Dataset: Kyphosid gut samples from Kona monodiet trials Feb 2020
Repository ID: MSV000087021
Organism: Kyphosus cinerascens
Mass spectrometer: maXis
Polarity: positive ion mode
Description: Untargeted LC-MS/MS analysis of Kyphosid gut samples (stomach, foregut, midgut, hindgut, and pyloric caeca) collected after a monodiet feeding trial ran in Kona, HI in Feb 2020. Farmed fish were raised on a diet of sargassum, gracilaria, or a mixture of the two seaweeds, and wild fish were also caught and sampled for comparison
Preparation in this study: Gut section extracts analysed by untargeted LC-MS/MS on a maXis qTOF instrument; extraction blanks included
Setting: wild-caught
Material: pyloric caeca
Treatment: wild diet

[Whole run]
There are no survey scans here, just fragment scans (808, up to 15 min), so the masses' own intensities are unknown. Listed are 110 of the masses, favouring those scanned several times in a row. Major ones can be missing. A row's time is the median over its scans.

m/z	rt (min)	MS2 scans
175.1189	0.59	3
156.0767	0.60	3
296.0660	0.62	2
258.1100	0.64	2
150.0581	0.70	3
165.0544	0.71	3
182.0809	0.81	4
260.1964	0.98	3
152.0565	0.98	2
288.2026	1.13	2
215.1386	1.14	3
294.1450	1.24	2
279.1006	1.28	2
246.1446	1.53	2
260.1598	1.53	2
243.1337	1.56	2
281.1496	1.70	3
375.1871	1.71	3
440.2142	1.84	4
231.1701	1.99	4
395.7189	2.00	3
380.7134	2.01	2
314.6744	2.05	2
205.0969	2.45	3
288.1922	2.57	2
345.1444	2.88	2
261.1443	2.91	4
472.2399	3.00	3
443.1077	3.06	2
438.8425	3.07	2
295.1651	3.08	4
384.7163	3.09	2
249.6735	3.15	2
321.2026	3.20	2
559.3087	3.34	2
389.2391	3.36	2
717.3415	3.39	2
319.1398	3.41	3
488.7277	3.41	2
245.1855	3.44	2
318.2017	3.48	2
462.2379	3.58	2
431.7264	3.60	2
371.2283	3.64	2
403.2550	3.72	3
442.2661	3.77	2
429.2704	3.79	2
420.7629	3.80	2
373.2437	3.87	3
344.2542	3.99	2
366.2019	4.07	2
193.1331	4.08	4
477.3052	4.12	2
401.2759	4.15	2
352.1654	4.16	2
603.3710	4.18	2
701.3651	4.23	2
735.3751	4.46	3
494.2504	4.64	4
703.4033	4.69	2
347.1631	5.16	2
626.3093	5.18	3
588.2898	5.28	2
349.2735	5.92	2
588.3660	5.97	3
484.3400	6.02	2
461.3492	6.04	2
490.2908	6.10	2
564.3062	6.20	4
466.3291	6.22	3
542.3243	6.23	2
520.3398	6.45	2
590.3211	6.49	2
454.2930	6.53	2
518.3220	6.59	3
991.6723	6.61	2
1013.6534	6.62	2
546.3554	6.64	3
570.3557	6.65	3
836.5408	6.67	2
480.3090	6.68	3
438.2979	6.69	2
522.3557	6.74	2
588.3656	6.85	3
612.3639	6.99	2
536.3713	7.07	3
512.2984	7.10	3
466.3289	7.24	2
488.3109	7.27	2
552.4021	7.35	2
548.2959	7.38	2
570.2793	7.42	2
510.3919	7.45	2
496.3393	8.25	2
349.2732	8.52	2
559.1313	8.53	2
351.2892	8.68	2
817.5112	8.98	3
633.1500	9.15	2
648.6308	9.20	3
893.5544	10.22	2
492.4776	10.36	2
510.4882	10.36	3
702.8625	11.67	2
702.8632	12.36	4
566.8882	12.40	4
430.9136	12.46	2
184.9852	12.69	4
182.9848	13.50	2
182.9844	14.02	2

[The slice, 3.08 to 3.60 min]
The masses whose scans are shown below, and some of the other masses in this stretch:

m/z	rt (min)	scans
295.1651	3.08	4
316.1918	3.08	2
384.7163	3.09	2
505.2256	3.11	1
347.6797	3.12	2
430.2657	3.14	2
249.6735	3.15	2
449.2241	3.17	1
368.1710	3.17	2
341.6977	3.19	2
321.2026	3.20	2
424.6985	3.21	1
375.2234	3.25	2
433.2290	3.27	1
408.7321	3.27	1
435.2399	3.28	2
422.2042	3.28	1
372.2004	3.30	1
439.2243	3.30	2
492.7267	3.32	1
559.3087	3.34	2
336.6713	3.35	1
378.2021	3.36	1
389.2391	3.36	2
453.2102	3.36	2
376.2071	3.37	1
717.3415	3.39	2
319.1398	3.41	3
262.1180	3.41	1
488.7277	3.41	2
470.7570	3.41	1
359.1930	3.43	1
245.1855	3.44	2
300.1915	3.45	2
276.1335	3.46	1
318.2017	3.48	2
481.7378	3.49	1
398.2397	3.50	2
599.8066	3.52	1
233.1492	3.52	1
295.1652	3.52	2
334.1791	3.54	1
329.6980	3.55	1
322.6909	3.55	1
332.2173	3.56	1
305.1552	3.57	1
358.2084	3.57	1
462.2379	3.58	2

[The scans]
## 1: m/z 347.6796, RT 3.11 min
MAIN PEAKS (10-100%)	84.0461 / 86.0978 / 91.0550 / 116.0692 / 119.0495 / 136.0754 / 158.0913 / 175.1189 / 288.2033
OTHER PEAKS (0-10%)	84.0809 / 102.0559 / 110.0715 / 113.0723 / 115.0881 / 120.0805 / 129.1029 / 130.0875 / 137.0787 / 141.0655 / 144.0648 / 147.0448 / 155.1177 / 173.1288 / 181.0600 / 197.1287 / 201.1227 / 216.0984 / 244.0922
Low-mass fragments fit 110.0715 C5H8N3+, 91.0550 C7H7+, 84.0809 C5H10N+. Commonly read as 91.0550 (benzyl or tropylium), though other structures fit. No formula scored well. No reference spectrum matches.

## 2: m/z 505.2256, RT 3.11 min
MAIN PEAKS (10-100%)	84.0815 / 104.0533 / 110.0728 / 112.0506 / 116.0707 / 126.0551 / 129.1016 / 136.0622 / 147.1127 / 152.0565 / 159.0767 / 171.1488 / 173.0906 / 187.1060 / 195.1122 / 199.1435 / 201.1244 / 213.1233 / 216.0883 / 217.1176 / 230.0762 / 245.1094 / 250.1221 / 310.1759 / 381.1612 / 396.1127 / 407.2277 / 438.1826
Low-mass fragments fit 159.0767 C6H11N2O3+, 147.1127 C6H15N2O2+, 136.0622 C5H6N5+, 126.0551 C6H8NO2+, 116.0707 C5H10NO2+, 112.0506 C4H6N3O+, 84.0815 C5H10N+. Commonly read as 136.0622 (protonated adenine), though other structures fit. Ranked ion formulas (unconfirmed): C19H33N6O10+ 0.09. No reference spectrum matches.

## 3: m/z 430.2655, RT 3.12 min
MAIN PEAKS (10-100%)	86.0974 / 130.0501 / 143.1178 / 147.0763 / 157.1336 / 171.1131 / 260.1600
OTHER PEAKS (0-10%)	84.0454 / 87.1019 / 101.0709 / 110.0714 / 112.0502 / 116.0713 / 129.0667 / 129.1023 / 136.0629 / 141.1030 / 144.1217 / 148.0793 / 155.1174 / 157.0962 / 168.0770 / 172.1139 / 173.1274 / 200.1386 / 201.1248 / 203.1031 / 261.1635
C19H36N5O6+; most likely C19H35N5O6 as [M+H]+. No structure assigned. Estimated probability 0.87.
Peak formulas, by exact mass: 260.1600 C11H22N3O4+; 203.1031 C8H15N2O4+; 171.1131 C8H15N2O2+; 168.0770 C7H10N3O2+; 157.1336 C8H17N2O+; 147.0763 C5H11N2O3+; 143.1178 C7H15N2O+; 141.1030 C7H13N2O+; 130.0501 C5H8NO3+; 110.0714 C5H8N3+; 101.0709 C4H9N2O+; 86.0974 C5H12N+; 84.0454 C4H6NO+

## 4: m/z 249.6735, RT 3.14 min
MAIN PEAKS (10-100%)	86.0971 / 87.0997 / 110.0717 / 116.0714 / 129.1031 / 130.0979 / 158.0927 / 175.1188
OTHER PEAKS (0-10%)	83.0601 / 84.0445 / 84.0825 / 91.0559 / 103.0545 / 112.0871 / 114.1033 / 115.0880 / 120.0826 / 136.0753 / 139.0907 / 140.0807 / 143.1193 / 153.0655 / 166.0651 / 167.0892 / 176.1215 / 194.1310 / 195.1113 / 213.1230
No formula scored well. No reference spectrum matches.

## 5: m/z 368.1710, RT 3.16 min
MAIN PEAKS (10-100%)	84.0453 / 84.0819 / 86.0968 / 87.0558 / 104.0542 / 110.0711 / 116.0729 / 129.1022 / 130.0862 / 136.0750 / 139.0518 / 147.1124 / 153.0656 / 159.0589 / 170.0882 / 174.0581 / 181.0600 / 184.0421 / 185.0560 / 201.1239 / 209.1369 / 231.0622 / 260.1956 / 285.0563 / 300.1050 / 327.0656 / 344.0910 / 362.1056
Low-mass fragments fit 147.1124 C6H15N2O2+, 130.0862 C6H12NO2+, 110.0711 C5H8N3+, 87.0558 C3H7N2O+, 86.0968 C5H12N+. Commonly read as 110.0711 (histidine immonium), 86.0968 (leucine or isoleucine immonium), though other structures fit. No formula scored well. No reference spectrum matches.

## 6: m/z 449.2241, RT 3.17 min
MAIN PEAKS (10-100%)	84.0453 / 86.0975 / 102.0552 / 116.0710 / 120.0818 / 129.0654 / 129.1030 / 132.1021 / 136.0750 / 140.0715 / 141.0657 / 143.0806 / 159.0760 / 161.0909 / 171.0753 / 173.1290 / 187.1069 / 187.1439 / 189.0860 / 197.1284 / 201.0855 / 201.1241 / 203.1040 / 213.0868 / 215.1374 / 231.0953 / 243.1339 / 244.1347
C18H33N4O9+; most likely C18H32N4O9 as [M+H]+. No structure assigned. Estimated probability 0.87.
Ranked candidates for C18H32N4O9 [M+H]+: CC(C)CC(NC(=O)C(CCC(=O)O)NC(=O)C(NC(=O)C(N)CO)C(C)O)C(=O)O (in silico), p=0.11; CCC(C)C(NC(=O)C(CCC(=O)O)NC(=O)C(NC(=O)C(N)CO)C(C)O)C(=O)O (in silico), p=0.05; other, p=0.84
Peak formulas, by exact mass: 243.1339 C11H19N2O4+; 213.0868 C9H13N2O4+; 201.1241 C9H17N2O3+; 197.1284 C10H17N2O2+; 187.1439 C9H19N2O2+; 173.1290 C8H17N2O2+; 159.0760 C6H11N2O3+; 141.0657 C6H9N2O2+; 140.0715 C7H10NO2+; 136.0750 C8H10NO+; 132.1021 C6H14NO2+; 129.0654 C5H9N2O2+; 116.0710 C5H10NO2+; 102.0552 C4H8NO2+; 86.0975 C5H12N+; 84.0453 C4H6NO+

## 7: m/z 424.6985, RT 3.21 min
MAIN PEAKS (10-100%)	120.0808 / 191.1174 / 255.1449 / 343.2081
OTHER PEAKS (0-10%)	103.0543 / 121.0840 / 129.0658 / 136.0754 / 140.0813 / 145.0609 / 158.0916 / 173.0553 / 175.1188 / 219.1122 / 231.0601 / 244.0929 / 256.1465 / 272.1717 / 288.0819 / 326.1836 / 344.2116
Low-mass fragments fit 173.0553 C6H9N2O4+. No formula scored well. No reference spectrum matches.

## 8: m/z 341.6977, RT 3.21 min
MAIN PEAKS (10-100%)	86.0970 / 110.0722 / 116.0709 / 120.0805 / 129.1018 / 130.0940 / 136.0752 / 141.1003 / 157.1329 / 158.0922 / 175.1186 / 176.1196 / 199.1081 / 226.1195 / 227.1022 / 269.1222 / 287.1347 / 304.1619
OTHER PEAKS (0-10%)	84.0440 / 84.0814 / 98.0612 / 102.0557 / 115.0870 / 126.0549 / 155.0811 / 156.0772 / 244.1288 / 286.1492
Low-mass fragments fit 126.0549 C6H8NO2+, 116.0709 C5H10NO2+, 115.0870 C5H11N2O+, 102.0557 C4H8NO2+, 86.0970 C5H12N+, 84.0814 C5H10N+, 84.0440 C4H6NO+. Commonly read as 86.0970 (leucine or isoleucine immonium), though other structures fit. No formula scored well. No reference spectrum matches.

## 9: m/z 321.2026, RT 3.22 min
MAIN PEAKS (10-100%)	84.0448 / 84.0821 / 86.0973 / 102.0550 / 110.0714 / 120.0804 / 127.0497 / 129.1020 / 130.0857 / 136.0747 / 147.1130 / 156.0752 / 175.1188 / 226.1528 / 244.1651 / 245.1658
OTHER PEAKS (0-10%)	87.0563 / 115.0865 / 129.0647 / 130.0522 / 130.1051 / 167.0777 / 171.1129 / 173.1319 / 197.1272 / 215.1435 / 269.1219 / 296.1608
Low-mass fragments fit 171.1129 C8H15N2O2+, 147.1130 C6H15N2O2+, 115.0865 C5H11N2O+, 110.0714 C5H8N3+, 102.0550 C4H8NO2+, 84.0448 C4H6NO+. Commonly read as 110.0714 (histidine immonium), 84.0448 (glutamate or glutamine fragment), though other structures fit. No formula scored well. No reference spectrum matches.

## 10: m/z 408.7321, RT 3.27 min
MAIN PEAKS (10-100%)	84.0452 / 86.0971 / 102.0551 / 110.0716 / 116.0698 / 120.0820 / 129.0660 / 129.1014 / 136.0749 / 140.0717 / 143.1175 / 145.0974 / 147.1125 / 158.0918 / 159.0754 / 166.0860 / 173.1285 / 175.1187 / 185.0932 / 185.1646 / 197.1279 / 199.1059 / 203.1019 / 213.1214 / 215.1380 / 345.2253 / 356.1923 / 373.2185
Low-mass fragments fit 173.1285 C8H17N2O2+, 147.1125 C6H15N2O2+, 145.0974 C6H13N2O2+, 129.0660 C5H9N2O2+, 110.0716 C5H8N3+, 102.0551 C4H8NO2+, 86.0971 C5H12N+. Commonly read as 110.0716 (histidine immonium), 86.0971 (leucine or isoleucine immonium), though other structures fit. No formula scored well. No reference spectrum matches.

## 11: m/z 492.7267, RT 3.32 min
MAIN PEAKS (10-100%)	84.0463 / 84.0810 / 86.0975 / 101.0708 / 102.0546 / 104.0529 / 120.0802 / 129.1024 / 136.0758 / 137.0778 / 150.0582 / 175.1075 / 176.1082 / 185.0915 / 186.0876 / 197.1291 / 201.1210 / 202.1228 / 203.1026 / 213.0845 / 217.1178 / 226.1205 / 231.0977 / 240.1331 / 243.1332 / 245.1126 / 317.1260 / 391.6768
Low-mass fragments fit 136.0758 C8H10NO+, 102.0546 C4H8NO2+, 101.0708 C4H9N2O+, 84.0810 C5H10N+. Commonly read as 136.0758 (tyrosine immonium), 84.0810 (lysine or pipecolate immonium), though other structures fit. No formula scored well. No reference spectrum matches.

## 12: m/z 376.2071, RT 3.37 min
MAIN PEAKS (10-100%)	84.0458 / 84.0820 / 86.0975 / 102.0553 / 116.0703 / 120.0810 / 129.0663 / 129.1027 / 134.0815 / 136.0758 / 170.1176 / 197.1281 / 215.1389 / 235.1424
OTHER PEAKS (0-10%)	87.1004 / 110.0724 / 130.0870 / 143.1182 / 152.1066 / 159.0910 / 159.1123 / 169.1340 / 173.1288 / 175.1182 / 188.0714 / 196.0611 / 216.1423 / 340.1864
C16H30N3O7+; most likely C16H29N3O7 as [M+H]+. No structure assigned. Estimated probability 0.97. Likely class: Polypeptides.
Ranked candidates for C16H29N3O7 [M+H]+: CCC(C)C(NC(=O)C(N)CCC(=O)O)C(=O)NC(C(=O)OC)C(C)O (in silico), p=0.12; other, p=0.88
Peak formulas, by exact mass: 340.1864 C16H26N3O5+ loss of 2 H2O; 215.1389 C10H19N2O3+; 197.1281 C10H17N2O2+; 196.0611 C9H10NO4+; 188.0714 C11H10NO2+; 173.1288 C8H17N2O2+; 170.1176 C9H16NO2+; 169.1340 C9H17N2O+; 159.1123 C7H15N2O2+; 159.0910 C10H11N2+; 152.1066 C9H14NO+; 143.1182 C7H15N2O+; 136.0758 C8H10NO+; 134.0815 C5H12NO3+; 130.0870 C6H12NO2+; 129.0663 C5H9N2O2+; 116.0703 C5H10NO2+; 102.0553 C4H8NO2+; 86.0975 C5H12N+

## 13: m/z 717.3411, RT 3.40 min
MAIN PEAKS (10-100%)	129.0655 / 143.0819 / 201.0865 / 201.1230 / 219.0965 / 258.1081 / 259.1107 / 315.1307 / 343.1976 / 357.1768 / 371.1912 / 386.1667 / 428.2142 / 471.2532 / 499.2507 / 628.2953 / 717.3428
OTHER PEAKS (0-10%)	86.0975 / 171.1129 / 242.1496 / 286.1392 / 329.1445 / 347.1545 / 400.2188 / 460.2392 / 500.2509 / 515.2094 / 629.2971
C29H49N8O13+; most likely C29H48N8O13 as [M+H]+. No structure assigned. Estimated probability 0.92.
Peak formulas, by exact mass: 717.3428 C29H49N8O13+ precursor; 628.2953 C26H42N7O11+ loss of C3H7NO2; 515.2094 C20H31N6O10+; 500.2509 C24H38NO10+; 471.2532 C15H35N8O9+; 371.1912 C15H31O10+; 329.1445 C12H25O10+; 286.1392 C12H20N3O5+; 258.1081 C10H16N3O5+; 242.1496 C11H20N3O3+; 201.1230 C9H17N2O3+; 201.0865 C8H13N2O4+; 171.1129 C8H15N2O2+; 143.0819 C6H11N2O2+; 129.0655 C5H9N2O2+; 86.0975 C5H12N+

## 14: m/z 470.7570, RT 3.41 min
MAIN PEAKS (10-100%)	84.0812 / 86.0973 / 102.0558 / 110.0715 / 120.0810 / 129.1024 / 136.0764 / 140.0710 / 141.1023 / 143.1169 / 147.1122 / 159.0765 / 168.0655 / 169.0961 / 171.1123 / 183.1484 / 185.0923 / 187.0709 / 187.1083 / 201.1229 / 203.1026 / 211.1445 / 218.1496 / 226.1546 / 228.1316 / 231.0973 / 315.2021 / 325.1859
Low-mass fragments fit 168.0655 C8H10NO3+, 159.0765 C6H11N2O3+, 141.1023 C7H13N2O+, 140.0710 C7H10NO2+, 136.0764 C8H10NO+, 110.0715 C5H8N3+, 84.0812 C5H10N+. Commonly read as 136.0764 (tyrosine immonium), 110.0715 (histidine immonium), though other structures fit. No formula scored well. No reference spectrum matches.

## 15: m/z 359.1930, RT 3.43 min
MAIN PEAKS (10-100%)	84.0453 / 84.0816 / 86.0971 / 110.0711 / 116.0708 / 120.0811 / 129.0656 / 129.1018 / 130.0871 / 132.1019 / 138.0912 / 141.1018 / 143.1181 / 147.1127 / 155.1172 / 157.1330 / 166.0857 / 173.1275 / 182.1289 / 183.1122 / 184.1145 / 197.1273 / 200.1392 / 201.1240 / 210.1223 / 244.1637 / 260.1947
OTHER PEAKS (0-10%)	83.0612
Low-mass fragments fit 147.1127 C6H15N2O2+, 143.1181 C7H15N2O+, 138.0912 C8H12NO+, 132.1019 C6H14NO2+, 130.0871 C6H12NO2+, 129.0656 C5H9N2O2+, 116.0708 C5H10NO2+, 110.0711 C5H8N3+, 86.0971 C5H12N+. Commonly read as 110.0711 (histidine immonium), 86.0971 (leucine or isoleucine immonium), though other structures fit. No formula scored well. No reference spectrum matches.

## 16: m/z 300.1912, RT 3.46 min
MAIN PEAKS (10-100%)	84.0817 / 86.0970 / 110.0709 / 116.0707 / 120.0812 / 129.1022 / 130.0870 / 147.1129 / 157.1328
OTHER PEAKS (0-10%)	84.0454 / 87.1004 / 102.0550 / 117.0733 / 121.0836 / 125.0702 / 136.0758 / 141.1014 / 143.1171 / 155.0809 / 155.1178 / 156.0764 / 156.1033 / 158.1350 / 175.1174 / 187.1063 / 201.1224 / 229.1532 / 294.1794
C14H26N3O4+; most likely C14H25N3O4 as [M+H]+. No structure assigned. Estimated probability 0.95.
Peak formulas, by exact mass: 157.1328 C8H17N2O+; 156.0764 C6H10N3O2+; 147.1129 C6H15N2O2+; 143.1171 C7H15N2O+; 136.0758 C8H10NO+; 130.0870 C6H12NO2+; 125.0702 C6H9N2O+; 116.0707 C5H10NO2+; 110.0709 C5H8N3+; 86.0970 C5H12N+; 84.0817 C5H10N+

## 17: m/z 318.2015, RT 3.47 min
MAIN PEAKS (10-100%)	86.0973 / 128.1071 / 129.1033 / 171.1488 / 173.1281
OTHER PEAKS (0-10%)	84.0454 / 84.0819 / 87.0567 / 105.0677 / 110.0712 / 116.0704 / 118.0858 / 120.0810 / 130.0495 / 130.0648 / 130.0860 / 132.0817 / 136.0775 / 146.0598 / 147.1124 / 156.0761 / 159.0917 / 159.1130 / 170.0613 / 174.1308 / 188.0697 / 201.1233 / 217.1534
C14H28N3O5+; most likely C14H27N3O5 as [M+H]+. No structure assigned. Estimated probability 0.96.
Ranked candidates for C14H27N3O5 [M+H]+: Ser-Ile-Val, CCC(C)C(NC(=O)C(N)CO)C(=O)NC(C(=O)O)C(C)C, p=0.07; Ser-Leu-Val, CC(C)CC(NC(=O)C(N)CO)C(=O)NC(C(=O)O)C(C)C, p=0.05; Leu-Ser-Val, CC(C)CC(N)C(=O)NC(CO)C(=O)NC(C(=O)O)C(C)C, p=0.03; other, p=0.85
Peak formulas, by exact mass: 173.1281 C8H17N2O2+; 171.1488 C9H19N2O+; 159.1130 C7H15N2O2+; 159.0917 C10H11N2+; 130.0860 C6H12NO2+; 130.0648 C9H8N+; 128.1071 C7H14NO+; 116.0704 C5H10NO2+; 110.0712 C5H8N3+; 86.0973 C5H12N+; 84.0819 C5H10N+; 84.0454 C4H6NO+

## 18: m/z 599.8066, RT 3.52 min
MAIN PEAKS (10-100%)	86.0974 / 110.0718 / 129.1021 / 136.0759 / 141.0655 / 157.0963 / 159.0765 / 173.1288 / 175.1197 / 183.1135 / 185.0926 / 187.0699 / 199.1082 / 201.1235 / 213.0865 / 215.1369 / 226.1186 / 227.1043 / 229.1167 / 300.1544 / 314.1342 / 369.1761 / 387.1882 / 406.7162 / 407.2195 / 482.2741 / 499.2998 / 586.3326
Low-mass fragments fit 173.1288 C8H17N2O2+, 159.0765 C6H11N2O3+, 141.0655 C6H9N2O2+, 136.0759 C8H10NO+. Commonly read as 136.0759 (tyrosine immonium), though other structures fit. No formula scored well. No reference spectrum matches.

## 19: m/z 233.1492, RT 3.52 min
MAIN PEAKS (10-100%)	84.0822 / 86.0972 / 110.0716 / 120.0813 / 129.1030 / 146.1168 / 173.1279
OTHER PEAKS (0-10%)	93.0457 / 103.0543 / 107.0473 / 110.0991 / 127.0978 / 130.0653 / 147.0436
C10H21N2O4+; most likely C10H20N2O4 as [M+H]+. No structure assigned. Estimated probability 0.76. Likely class: Carboxylic acids and derivatives.
Peak formulas, by exact mass: 173.1279 C8H17N2O2+ loss of C2H4O2; 146.1168 C7H16NO2+ loss of C3H5NO2; 130.0653 C9H8N+; 103.0543 C8H7+; 93.0457 C5H5N2+; 86.0972 C5H12N+

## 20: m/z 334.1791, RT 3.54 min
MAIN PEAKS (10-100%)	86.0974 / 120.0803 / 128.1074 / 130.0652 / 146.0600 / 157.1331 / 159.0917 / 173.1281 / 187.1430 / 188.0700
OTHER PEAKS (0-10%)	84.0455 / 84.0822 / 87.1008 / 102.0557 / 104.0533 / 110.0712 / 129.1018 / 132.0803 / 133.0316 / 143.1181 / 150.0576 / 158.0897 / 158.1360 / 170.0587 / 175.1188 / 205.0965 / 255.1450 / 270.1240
C14H28N3O4S+; most likely C14H27N3O4S as [M+H]+. No structure assigned. Estimated probability 0.95.
Peak formulas, by exact mass: 205.0965 C11H13N2O2+; 173.1281 C8H17N2O2+; 170.0587 C3H12N3O3S+; 159.0917 C10H11N2+; 157.1331 C8H17N2O+; 150.0576 C5H12NO2S+; 146.0600 C9H8NO+; 143.1181 C7H15N2O+; 133.0316 C5H9O2S+; 132.0803 C9H10N+; 130.0652 C9H8N+; 128.1074 C7H14NO+; 110.0712 C5H8N3+; 104.0533 C4H10NS+; 102.0557 C4H8NO2+; 86.0974 C5H12N+; 84.0455 C4H6NO+

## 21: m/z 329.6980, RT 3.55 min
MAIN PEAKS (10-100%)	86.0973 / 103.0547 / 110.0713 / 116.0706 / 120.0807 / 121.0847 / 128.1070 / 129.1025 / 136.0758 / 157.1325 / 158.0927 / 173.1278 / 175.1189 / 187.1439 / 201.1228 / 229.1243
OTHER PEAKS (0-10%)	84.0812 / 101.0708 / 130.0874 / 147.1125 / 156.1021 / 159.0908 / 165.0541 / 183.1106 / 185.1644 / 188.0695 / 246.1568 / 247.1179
Low-mass fragments fit 128.1070 C7H14NO+, 116.0706 C5H10NO2+, 110.0713 C5H8N3+, 103.0547 C8H7+, 101.0708 C4H9N2O+, 84.0812 C5H10N+. No formula scored well. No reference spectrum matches.

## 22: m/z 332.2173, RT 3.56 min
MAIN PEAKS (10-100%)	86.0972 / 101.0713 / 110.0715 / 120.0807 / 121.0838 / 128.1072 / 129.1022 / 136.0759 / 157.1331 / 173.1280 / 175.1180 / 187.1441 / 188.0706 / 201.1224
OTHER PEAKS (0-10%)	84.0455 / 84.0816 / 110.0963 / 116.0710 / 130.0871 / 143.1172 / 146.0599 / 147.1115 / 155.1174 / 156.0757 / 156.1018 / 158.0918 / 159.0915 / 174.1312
C15H30N3O5+; most likely C15H29N3O5 as [M+H]+. No structure assigned. Estimated probability 0.92. Likely class: Carboxylic acids and derivatives.
Ranked candidates for C15H29N3O5 [M+H]+: Ser-Leu-Leu, CC(C)CC(NC(=O)C(CC(C)C)NC(=O)C(N)CO)C(=O)O, p=0.08; Ser-Leu-Ile, CCC(C)C(NC(=O)C(CC(C)C)NC(=O)C(N)CO)C(=O)O, p=0.05; Ser-Ile-Ile, CCC(C)C(NC(=O)C(NC(=O)C(N)CO)C(C)CC)C(=O)O, p=0.05; Ser-Ile-Leu, CCC(C)C(NC(=O)C(N)CO)C(=O)NC(CC(C)C)C(=O)O, p=0.04; other, p=0.78
Peak formulas, by exact mass: 187.1441 C9H19N2O2+; 173.1280 C8H17N2O2+; 159.0915 C10H11N2+; 158.0918 C6H12N3O2+; 157.1331 C8H17N2O+; 156.1018 C8H14NO2+; 155.1174 C8H15N2O+; 146.0599 C9H8NO+; 143.1172 C7H15N2O+; 136.0759 C8H10NO+; 130.0871 C6H12NO2+; 128.1072 C7H14NO+; 116.0710 C5H10NO2+; 110.0963 C7H12N+; 110.0715 C5H8N3+; 101.0713 C4H9N2O+; 86.0972 C5H12N+; 84.0816 C5H10N+; 84.0455 C4H6NO+

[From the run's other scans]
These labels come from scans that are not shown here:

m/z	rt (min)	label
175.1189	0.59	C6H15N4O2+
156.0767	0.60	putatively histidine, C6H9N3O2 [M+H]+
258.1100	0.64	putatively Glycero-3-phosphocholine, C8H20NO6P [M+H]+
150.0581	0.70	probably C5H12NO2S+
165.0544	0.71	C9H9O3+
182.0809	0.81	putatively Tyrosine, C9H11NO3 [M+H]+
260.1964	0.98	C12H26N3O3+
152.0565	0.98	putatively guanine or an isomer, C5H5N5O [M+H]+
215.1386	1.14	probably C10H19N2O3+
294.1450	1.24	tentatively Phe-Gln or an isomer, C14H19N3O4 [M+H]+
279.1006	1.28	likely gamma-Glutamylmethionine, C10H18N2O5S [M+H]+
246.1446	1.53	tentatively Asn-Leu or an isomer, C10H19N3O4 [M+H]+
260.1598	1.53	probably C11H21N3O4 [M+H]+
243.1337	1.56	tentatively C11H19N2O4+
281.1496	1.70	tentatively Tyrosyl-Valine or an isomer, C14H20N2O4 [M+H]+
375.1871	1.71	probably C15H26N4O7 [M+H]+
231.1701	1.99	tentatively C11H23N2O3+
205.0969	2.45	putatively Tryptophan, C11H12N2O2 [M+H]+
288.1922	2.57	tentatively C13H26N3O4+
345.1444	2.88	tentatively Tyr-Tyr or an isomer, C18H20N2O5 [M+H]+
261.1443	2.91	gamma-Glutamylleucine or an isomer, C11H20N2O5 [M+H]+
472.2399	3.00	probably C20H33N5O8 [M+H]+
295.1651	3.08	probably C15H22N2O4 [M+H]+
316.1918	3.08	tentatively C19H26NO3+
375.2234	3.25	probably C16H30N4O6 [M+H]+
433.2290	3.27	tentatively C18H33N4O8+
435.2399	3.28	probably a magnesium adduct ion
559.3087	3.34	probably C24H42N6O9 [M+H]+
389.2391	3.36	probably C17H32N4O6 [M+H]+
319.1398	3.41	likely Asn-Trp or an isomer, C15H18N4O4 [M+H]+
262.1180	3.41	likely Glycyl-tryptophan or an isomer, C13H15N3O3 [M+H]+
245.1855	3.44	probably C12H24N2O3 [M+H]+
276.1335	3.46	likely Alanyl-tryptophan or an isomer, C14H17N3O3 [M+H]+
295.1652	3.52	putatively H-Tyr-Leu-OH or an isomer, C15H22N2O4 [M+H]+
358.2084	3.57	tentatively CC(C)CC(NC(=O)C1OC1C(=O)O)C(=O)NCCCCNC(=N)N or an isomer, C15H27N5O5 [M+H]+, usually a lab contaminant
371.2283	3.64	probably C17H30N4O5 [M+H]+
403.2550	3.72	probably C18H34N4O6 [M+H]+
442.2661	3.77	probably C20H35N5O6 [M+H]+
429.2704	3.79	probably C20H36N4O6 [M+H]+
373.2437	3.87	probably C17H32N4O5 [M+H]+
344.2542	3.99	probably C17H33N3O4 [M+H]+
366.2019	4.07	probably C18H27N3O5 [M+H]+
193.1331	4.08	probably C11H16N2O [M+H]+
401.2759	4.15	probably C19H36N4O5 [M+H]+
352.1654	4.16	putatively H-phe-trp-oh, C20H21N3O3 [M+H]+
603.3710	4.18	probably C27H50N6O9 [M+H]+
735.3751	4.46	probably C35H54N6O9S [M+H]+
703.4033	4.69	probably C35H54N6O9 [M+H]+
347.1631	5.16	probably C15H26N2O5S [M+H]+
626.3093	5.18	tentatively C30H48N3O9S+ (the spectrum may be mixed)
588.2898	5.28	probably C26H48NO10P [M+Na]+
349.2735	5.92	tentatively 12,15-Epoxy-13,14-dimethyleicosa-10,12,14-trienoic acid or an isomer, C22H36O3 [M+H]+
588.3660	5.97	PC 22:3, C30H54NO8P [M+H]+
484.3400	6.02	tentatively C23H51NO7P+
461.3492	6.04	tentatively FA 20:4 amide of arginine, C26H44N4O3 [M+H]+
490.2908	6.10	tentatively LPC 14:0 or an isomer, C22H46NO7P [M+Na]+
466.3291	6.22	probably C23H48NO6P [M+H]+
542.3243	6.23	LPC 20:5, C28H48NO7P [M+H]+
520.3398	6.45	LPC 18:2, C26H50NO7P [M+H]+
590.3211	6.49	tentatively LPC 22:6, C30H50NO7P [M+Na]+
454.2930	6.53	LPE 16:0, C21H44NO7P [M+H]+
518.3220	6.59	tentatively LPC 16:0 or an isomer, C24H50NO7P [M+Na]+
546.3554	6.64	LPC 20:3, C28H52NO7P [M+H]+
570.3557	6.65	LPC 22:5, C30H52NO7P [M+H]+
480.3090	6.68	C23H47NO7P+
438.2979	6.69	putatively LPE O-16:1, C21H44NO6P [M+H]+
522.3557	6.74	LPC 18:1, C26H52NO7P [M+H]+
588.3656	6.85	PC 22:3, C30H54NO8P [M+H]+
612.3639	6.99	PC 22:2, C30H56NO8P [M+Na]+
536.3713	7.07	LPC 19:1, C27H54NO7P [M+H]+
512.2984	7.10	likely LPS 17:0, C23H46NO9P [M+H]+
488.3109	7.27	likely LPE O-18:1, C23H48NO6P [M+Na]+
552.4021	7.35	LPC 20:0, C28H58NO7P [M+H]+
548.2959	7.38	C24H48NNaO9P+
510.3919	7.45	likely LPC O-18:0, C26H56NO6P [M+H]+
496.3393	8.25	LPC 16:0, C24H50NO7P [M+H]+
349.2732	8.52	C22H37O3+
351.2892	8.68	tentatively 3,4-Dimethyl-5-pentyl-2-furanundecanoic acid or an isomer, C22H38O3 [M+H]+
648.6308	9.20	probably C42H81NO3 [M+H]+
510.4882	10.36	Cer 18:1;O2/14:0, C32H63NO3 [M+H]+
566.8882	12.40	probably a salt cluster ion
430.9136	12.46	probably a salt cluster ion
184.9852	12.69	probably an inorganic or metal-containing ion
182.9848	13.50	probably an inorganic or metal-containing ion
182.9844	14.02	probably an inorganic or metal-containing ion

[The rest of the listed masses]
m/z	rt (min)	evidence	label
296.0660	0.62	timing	probably [M+K]+ of the molecule that gives 258.1100 (putatively Glycero-3-phosphocholine)
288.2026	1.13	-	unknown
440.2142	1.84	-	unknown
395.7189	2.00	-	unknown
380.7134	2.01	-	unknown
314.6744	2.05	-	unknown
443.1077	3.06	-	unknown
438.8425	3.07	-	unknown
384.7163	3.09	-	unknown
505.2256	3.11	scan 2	unknown
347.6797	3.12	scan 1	unknown
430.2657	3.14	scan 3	probably C19H35N5O6 [M+H]+
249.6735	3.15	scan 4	unknown
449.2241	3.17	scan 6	probably C18H32N4O9 [M+H]+
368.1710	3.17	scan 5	unknown
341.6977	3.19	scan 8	unknown
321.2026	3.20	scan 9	unknown
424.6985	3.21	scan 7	unknown
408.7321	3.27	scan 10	unknown
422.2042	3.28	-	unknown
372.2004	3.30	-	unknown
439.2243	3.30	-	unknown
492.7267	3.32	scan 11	unknown
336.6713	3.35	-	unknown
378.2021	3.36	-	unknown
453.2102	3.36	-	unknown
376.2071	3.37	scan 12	probably C16H29N3O7 [M+H]+
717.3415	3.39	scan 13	probably C29H48N8O13 [M+H]+
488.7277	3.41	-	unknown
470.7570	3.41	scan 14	unknown
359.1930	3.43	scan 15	unknown
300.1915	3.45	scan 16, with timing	probably [M+H-H2O]+ of the molecule that gives 318.2017 (C14H27N3O5)
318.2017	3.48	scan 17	probably C14H27N3O5 [M+H]+
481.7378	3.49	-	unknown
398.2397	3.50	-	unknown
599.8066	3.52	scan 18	unknown
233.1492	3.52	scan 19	probably C10H20N2O4 [M+H]+
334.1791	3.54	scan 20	probably C14H27N3O4S [M+H]+
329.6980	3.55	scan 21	unknown
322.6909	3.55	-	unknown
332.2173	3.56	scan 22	probably C15H29N3O5 [M+H]+
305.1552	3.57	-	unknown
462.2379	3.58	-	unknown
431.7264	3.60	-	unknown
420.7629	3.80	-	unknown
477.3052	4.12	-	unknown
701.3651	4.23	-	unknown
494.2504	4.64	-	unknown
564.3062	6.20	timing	probably [M+Na]+ of the molecule that gives 542.3243 (LPC 20:5)
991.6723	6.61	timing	probably [2M+H]+ of the molecule that gives 518.3220 (tentatively LPC 16:0 or an isomer)
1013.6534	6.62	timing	probably [2M+Na]+ of the molecule that gives 518.3220 (tentatively LPC 16:0 or an isomer)
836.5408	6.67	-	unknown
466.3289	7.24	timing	probably [M+H]+ of the molecule that gives 488.3109 (likely LPE O-18:1)
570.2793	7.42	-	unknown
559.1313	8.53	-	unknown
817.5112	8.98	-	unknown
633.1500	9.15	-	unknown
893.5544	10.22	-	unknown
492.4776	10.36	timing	probably [M+H-H2O]+ of the molecule that gives 510.4882 (Cer 18:1;O2/14:0)
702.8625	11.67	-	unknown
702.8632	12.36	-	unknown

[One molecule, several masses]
- At 0.64 min, 2 masses probably come from one molecule, putatively Glycero-3-phosphocholine (C8H20NO6P): 258.1100 [M+H]+ and 296.0660 [M+K]+.
- At 3.48 min, 2 masses probably come from one molecule, C14H27N3O5: 318.2017 [M+H]+ and 300.1915 [M+H-H2O]+.
- At 6.23 min, 2 masses probably come from one molecule, LPC 20:5 (C28H48NO7P): 542.3243 [M+H]+ and 564.3062 [M+Na]+.
- At 6.59 min, 3 masses probably come from one molecule, tentatively LPC 16:0 or an isomer (C24H50NO7P): 518.3220 [M+Na]+, 991.6723 [2M+H]+ and 1013.6534 [2M+Na]+.
- At 7.27 min, 2 masses probably come from one molecule, likely LPE O-18:1 (C23H48NO6P): 488.3109 [M+Na]+ and 466.3289 [M+H]+.
- At 10.36 min, 2 masses probably come from one molecule, Cer 18:1;O2/14:0 (C32H63NO3): 510.4882 [M+H]+ and 492.4776 [M+H-H2O]+.